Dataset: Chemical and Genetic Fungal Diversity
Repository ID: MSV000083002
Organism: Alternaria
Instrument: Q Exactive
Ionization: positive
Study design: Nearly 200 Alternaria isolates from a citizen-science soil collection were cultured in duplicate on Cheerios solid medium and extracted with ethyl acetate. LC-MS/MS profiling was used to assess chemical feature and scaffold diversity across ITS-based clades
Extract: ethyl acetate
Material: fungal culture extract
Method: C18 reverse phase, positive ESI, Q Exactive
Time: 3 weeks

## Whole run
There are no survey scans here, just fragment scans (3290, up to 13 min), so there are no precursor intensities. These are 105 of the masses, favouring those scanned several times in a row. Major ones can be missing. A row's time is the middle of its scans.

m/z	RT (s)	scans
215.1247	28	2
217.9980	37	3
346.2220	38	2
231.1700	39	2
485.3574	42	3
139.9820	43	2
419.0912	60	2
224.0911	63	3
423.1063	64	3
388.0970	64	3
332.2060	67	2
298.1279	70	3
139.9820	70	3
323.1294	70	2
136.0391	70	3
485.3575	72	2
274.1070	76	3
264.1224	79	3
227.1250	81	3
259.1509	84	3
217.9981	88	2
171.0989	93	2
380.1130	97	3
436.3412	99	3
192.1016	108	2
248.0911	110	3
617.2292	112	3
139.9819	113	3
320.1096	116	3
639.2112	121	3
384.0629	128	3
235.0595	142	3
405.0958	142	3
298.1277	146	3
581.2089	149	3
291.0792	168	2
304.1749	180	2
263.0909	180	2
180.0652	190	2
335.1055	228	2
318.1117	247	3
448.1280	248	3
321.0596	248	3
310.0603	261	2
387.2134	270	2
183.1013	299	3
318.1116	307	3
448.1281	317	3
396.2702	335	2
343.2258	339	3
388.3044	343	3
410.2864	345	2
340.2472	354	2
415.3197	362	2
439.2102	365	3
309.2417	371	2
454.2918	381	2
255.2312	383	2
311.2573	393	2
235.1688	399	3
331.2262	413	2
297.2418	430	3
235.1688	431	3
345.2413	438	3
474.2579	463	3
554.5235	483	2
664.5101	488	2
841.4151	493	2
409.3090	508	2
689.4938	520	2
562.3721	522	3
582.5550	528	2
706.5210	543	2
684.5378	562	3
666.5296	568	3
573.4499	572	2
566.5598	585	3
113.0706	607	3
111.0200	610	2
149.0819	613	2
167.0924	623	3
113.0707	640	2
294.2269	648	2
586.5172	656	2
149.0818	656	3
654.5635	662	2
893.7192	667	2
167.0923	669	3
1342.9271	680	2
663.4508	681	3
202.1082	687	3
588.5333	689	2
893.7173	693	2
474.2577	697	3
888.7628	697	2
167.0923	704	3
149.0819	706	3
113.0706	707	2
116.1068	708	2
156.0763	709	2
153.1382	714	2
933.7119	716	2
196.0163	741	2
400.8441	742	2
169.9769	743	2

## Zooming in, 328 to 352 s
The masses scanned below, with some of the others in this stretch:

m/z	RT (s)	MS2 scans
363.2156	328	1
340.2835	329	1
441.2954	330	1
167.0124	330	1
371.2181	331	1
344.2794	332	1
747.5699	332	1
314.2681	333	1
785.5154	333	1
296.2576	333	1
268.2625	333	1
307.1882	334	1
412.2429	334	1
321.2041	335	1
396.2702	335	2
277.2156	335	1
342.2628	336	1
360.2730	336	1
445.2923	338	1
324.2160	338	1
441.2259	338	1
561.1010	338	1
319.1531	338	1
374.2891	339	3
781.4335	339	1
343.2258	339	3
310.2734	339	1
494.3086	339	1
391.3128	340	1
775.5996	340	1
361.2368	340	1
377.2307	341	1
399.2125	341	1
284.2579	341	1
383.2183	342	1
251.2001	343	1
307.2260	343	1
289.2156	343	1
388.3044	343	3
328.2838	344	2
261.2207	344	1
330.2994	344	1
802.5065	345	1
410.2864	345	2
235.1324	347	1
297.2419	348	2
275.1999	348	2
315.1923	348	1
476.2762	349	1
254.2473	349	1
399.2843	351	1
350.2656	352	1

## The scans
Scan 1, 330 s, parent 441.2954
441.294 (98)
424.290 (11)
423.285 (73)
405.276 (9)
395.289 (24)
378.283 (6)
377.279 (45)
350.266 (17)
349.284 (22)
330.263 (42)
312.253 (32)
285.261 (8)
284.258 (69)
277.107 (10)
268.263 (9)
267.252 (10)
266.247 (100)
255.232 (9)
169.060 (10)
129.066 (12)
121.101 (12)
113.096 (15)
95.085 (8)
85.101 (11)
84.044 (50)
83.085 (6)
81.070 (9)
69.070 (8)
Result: Ion C23H41N2O6+, likely [M+H]+ of C23H40N2O6; structure open. Class: Carboxylic acids and derivatives.

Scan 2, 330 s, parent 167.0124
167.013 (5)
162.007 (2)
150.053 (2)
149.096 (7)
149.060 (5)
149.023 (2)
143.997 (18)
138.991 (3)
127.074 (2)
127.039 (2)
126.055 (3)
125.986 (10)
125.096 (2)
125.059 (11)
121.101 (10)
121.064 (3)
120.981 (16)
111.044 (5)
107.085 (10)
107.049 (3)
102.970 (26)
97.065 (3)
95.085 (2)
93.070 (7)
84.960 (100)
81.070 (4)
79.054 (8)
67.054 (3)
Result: Likely inorganic or metal-containing ion.

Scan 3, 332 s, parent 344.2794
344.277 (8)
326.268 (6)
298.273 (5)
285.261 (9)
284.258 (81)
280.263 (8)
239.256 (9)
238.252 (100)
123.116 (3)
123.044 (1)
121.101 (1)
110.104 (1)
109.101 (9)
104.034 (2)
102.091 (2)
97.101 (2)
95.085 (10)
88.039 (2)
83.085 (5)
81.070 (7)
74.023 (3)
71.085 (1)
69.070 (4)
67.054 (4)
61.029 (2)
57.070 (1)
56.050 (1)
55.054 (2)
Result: The ion is C19H38NO4+. Class: Carboxylic acids and derivatives.

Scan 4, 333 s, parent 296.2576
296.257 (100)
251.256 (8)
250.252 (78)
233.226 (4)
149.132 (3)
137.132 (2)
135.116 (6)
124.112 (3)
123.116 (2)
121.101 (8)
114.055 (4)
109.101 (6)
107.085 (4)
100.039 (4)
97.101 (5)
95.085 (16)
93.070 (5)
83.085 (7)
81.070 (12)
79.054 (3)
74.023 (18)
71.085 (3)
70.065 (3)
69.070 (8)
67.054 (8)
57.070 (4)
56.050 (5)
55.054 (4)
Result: The ion is C18H34NO2+.

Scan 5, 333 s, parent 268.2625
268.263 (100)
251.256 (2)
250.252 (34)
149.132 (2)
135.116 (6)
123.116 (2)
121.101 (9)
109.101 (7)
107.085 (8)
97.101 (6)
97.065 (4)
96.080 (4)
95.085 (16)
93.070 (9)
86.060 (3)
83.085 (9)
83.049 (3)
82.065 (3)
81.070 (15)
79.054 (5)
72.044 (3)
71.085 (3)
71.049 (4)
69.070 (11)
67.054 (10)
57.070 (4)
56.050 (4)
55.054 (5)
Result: The ion is C17H34NO+.

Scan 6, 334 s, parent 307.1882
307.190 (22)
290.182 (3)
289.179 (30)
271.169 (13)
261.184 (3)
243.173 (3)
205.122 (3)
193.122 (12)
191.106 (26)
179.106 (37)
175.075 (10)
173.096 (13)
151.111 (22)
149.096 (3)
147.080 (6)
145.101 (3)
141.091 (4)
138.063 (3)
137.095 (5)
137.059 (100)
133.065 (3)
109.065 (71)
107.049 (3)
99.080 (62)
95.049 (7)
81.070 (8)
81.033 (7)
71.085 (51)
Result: The ion is C18H27O4+.

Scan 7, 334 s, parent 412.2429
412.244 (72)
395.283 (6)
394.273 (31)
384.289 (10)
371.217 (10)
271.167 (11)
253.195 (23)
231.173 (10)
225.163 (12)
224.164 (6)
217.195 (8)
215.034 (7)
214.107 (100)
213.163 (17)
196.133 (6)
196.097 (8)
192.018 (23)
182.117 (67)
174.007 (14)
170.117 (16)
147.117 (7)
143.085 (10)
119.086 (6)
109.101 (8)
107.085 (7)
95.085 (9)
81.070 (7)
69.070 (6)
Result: Small ions: 170.117 C9H16NO2+, 147.117 C11H15+, 143.085 C11H11+, 109.101 C8H13+, 95.085 C7H11+.

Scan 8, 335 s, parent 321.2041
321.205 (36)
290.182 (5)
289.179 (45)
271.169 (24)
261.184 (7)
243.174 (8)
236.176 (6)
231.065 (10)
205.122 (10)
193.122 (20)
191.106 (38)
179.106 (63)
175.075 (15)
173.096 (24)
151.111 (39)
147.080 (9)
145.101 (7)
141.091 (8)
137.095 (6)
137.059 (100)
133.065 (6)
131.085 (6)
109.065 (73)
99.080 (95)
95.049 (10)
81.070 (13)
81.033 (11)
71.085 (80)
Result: The ion is C19H29O4+.

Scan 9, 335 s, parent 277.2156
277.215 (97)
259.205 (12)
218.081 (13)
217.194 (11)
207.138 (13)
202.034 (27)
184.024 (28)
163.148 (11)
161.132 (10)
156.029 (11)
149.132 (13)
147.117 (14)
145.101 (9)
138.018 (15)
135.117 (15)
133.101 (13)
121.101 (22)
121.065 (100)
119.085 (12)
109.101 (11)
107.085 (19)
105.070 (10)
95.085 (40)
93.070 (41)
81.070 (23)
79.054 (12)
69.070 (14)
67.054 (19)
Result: The ion is C18H29O2+. Possibly formed in the source.

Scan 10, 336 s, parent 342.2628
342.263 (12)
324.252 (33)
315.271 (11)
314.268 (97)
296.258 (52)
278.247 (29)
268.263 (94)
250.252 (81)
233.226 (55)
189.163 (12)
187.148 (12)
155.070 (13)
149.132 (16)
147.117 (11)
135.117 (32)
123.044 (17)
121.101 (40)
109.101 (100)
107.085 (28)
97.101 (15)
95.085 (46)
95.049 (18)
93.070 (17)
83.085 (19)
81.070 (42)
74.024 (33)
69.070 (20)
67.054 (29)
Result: The ion is C19H36NO4+.

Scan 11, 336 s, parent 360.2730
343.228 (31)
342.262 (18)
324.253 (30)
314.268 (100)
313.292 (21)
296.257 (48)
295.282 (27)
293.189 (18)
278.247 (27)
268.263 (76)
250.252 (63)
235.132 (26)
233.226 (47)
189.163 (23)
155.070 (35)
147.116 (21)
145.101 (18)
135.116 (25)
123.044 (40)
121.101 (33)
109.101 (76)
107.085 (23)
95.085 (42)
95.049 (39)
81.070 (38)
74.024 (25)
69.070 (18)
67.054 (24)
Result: The ion is C19H38NO5+.

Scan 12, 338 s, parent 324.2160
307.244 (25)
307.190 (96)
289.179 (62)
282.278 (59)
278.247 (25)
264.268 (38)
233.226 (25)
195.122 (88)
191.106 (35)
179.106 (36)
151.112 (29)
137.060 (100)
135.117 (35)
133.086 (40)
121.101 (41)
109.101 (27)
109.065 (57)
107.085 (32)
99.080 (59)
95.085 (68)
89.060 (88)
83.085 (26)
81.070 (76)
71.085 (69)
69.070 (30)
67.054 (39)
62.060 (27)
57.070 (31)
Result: The ion is C18H30NO4+.

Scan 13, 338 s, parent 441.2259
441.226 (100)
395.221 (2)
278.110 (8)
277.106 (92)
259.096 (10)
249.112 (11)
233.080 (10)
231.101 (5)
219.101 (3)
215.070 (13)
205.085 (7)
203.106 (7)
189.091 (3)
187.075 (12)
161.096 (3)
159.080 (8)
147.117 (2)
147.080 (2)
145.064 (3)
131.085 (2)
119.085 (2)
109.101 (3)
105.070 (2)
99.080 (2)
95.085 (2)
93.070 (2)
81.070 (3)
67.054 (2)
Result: The ion is C26H33O6+.

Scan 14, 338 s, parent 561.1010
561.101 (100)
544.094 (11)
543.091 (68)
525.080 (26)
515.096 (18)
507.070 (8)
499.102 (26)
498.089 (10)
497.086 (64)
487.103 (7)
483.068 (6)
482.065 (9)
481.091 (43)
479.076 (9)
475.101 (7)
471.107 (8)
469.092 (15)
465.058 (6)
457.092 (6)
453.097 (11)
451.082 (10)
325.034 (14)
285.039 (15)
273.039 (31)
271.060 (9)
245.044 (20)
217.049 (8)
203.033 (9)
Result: The ion is C29H21O12+.

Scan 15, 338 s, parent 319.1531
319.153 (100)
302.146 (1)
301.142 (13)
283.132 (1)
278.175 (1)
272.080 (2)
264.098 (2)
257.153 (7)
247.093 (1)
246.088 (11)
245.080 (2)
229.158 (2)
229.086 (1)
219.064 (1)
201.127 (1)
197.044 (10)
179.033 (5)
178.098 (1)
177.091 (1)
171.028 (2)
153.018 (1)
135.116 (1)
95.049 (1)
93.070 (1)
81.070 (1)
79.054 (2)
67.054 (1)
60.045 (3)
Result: Ion C18H23O5+, likely [M+H]+ of C18H22O5; structure open.

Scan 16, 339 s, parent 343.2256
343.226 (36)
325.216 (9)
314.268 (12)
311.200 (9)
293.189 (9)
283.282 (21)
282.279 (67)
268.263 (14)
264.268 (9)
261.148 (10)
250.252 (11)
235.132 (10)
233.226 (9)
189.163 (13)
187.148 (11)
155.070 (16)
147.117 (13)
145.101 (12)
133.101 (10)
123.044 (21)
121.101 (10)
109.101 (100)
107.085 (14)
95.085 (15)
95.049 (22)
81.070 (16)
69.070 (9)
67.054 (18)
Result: The ion is C22H31O3+.

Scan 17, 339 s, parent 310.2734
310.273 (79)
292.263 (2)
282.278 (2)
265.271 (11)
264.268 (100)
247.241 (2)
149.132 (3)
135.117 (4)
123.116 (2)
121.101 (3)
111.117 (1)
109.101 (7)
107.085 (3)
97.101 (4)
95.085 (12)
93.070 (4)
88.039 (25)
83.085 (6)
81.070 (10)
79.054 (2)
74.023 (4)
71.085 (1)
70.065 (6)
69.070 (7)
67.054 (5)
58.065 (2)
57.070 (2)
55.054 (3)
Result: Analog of *NCC(=O)O with * = one 18:1 alkyl chain; mass difference -16.0313, -CH4. So [M+H]+ of C19H35NO2. The formula is firmer than the structure.

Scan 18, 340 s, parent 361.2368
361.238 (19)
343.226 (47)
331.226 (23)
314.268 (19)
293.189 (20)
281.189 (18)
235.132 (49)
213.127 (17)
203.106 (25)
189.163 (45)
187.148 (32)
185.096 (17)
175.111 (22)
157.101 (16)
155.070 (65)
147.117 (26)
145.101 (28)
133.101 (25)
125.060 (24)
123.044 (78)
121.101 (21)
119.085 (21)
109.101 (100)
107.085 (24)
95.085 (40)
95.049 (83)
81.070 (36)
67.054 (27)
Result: The ion is C22H33O4+. Class: Prenol lipids.

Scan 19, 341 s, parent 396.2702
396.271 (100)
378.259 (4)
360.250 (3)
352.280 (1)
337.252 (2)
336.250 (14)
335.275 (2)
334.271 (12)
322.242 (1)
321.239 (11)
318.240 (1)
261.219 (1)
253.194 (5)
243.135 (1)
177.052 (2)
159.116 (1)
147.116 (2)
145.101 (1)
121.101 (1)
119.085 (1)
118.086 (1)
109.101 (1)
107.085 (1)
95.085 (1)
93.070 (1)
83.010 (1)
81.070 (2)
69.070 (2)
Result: Losses from the precursor: H2O to 378.259, 2 H2O to 360.250, C2H4O2 to 336.250, C2H5NO2 to 321.239. Ion formula probably C20H39NNaO5+.

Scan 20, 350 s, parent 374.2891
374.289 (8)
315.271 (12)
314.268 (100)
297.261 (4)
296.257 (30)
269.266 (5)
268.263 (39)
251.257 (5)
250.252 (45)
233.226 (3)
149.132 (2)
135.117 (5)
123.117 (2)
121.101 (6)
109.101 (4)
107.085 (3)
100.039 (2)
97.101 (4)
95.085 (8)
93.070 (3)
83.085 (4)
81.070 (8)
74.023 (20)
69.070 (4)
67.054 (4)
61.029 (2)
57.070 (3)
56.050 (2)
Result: Ion C20H40NO5+, likely [M+H]+ of C20H39NO5; structure open. Class: Carboxylic acids and derivatives.
Ranked candidates for C20H39NO5 [M+H]+: 0.12 CCCCCCCCCCCCCC(CC(O)C(N)C(=O)O)OC(C)=O (in silico) | 0.88 something else

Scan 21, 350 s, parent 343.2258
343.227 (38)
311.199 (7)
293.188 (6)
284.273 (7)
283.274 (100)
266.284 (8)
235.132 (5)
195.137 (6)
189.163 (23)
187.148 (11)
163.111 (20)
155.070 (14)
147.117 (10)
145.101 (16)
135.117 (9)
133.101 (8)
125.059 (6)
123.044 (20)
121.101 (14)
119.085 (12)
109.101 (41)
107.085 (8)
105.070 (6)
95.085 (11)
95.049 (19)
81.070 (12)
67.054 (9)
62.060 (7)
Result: The ion is C22H31O3+. Class: Prenol lipids.

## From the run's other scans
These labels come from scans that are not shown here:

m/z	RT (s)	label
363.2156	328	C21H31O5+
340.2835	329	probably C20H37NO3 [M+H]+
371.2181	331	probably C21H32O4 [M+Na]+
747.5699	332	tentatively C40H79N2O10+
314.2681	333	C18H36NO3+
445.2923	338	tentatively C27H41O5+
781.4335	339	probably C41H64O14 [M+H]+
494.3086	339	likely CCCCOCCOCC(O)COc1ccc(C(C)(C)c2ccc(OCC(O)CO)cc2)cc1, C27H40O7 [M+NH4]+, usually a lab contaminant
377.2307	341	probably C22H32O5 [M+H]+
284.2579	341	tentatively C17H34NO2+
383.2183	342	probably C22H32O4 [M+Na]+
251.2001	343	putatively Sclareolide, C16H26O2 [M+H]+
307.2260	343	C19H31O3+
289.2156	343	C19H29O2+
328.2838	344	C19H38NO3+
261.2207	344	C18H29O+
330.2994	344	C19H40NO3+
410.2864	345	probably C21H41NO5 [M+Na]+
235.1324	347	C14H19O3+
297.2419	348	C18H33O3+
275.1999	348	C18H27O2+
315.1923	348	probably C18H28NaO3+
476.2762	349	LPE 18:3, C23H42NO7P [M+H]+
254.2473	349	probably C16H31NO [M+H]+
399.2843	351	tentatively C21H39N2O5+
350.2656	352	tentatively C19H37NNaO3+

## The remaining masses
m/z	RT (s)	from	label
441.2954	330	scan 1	probably C23H40N2O6 [M+H]+
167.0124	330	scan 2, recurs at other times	probably an inorganic or metal-containing ion (perhaps background, or a peak's tail)
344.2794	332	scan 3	C19H38NO4+
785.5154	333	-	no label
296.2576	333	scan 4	C18H34NO2+
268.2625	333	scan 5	C17H34NO+
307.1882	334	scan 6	C18H27O4+
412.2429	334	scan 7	no label
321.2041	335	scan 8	C19H29O4+
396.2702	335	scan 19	tentatively C20H39NNaO5+
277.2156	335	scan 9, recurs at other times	C18H29O2+ (perhaps background, or a peak's tail)
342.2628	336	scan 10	C19H36NO4+
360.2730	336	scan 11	C19H38NO5+
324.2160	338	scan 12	C18H30NO4+
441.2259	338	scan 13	C26H33O6+
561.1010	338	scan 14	C29H21O12+
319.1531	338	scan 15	probably C18H22O5 [M+H]+
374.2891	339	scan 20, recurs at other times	probably C20H39NO5 [M+H]+ (perhaps background, or a peak's tail)
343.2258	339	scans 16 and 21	C22H31O3+
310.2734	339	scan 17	probably C19H35NO2 [M+H]+
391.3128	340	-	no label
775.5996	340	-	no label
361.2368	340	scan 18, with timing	probably [M+H]+ of the molecule that gives 383.2183 (C22H32O4)
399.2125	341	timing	probably [M+Na]+ of the molecule that gives 377.2307 (C22H32O5)
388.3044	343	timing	probably [M+H]+ of the molecule that gives 410.2864 (C21H41NO5)
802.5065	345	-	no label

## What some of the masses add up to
- At 341 s, 2 masses probably come from one molecule, C22H32O5: 377.2307 [M+H]+ and 399.2125 [M+Na]+.
- At 342 s, 2 masses probably come from one molecule, C22H32O4: 383.2183 [M+Na]+ and 361.2368 [M+H]+.
- At 345 s, 2 masses probably come from one molecule, C21H41NO5: 410.2864 [M+Na]+ and 388.3044 [M+H]+.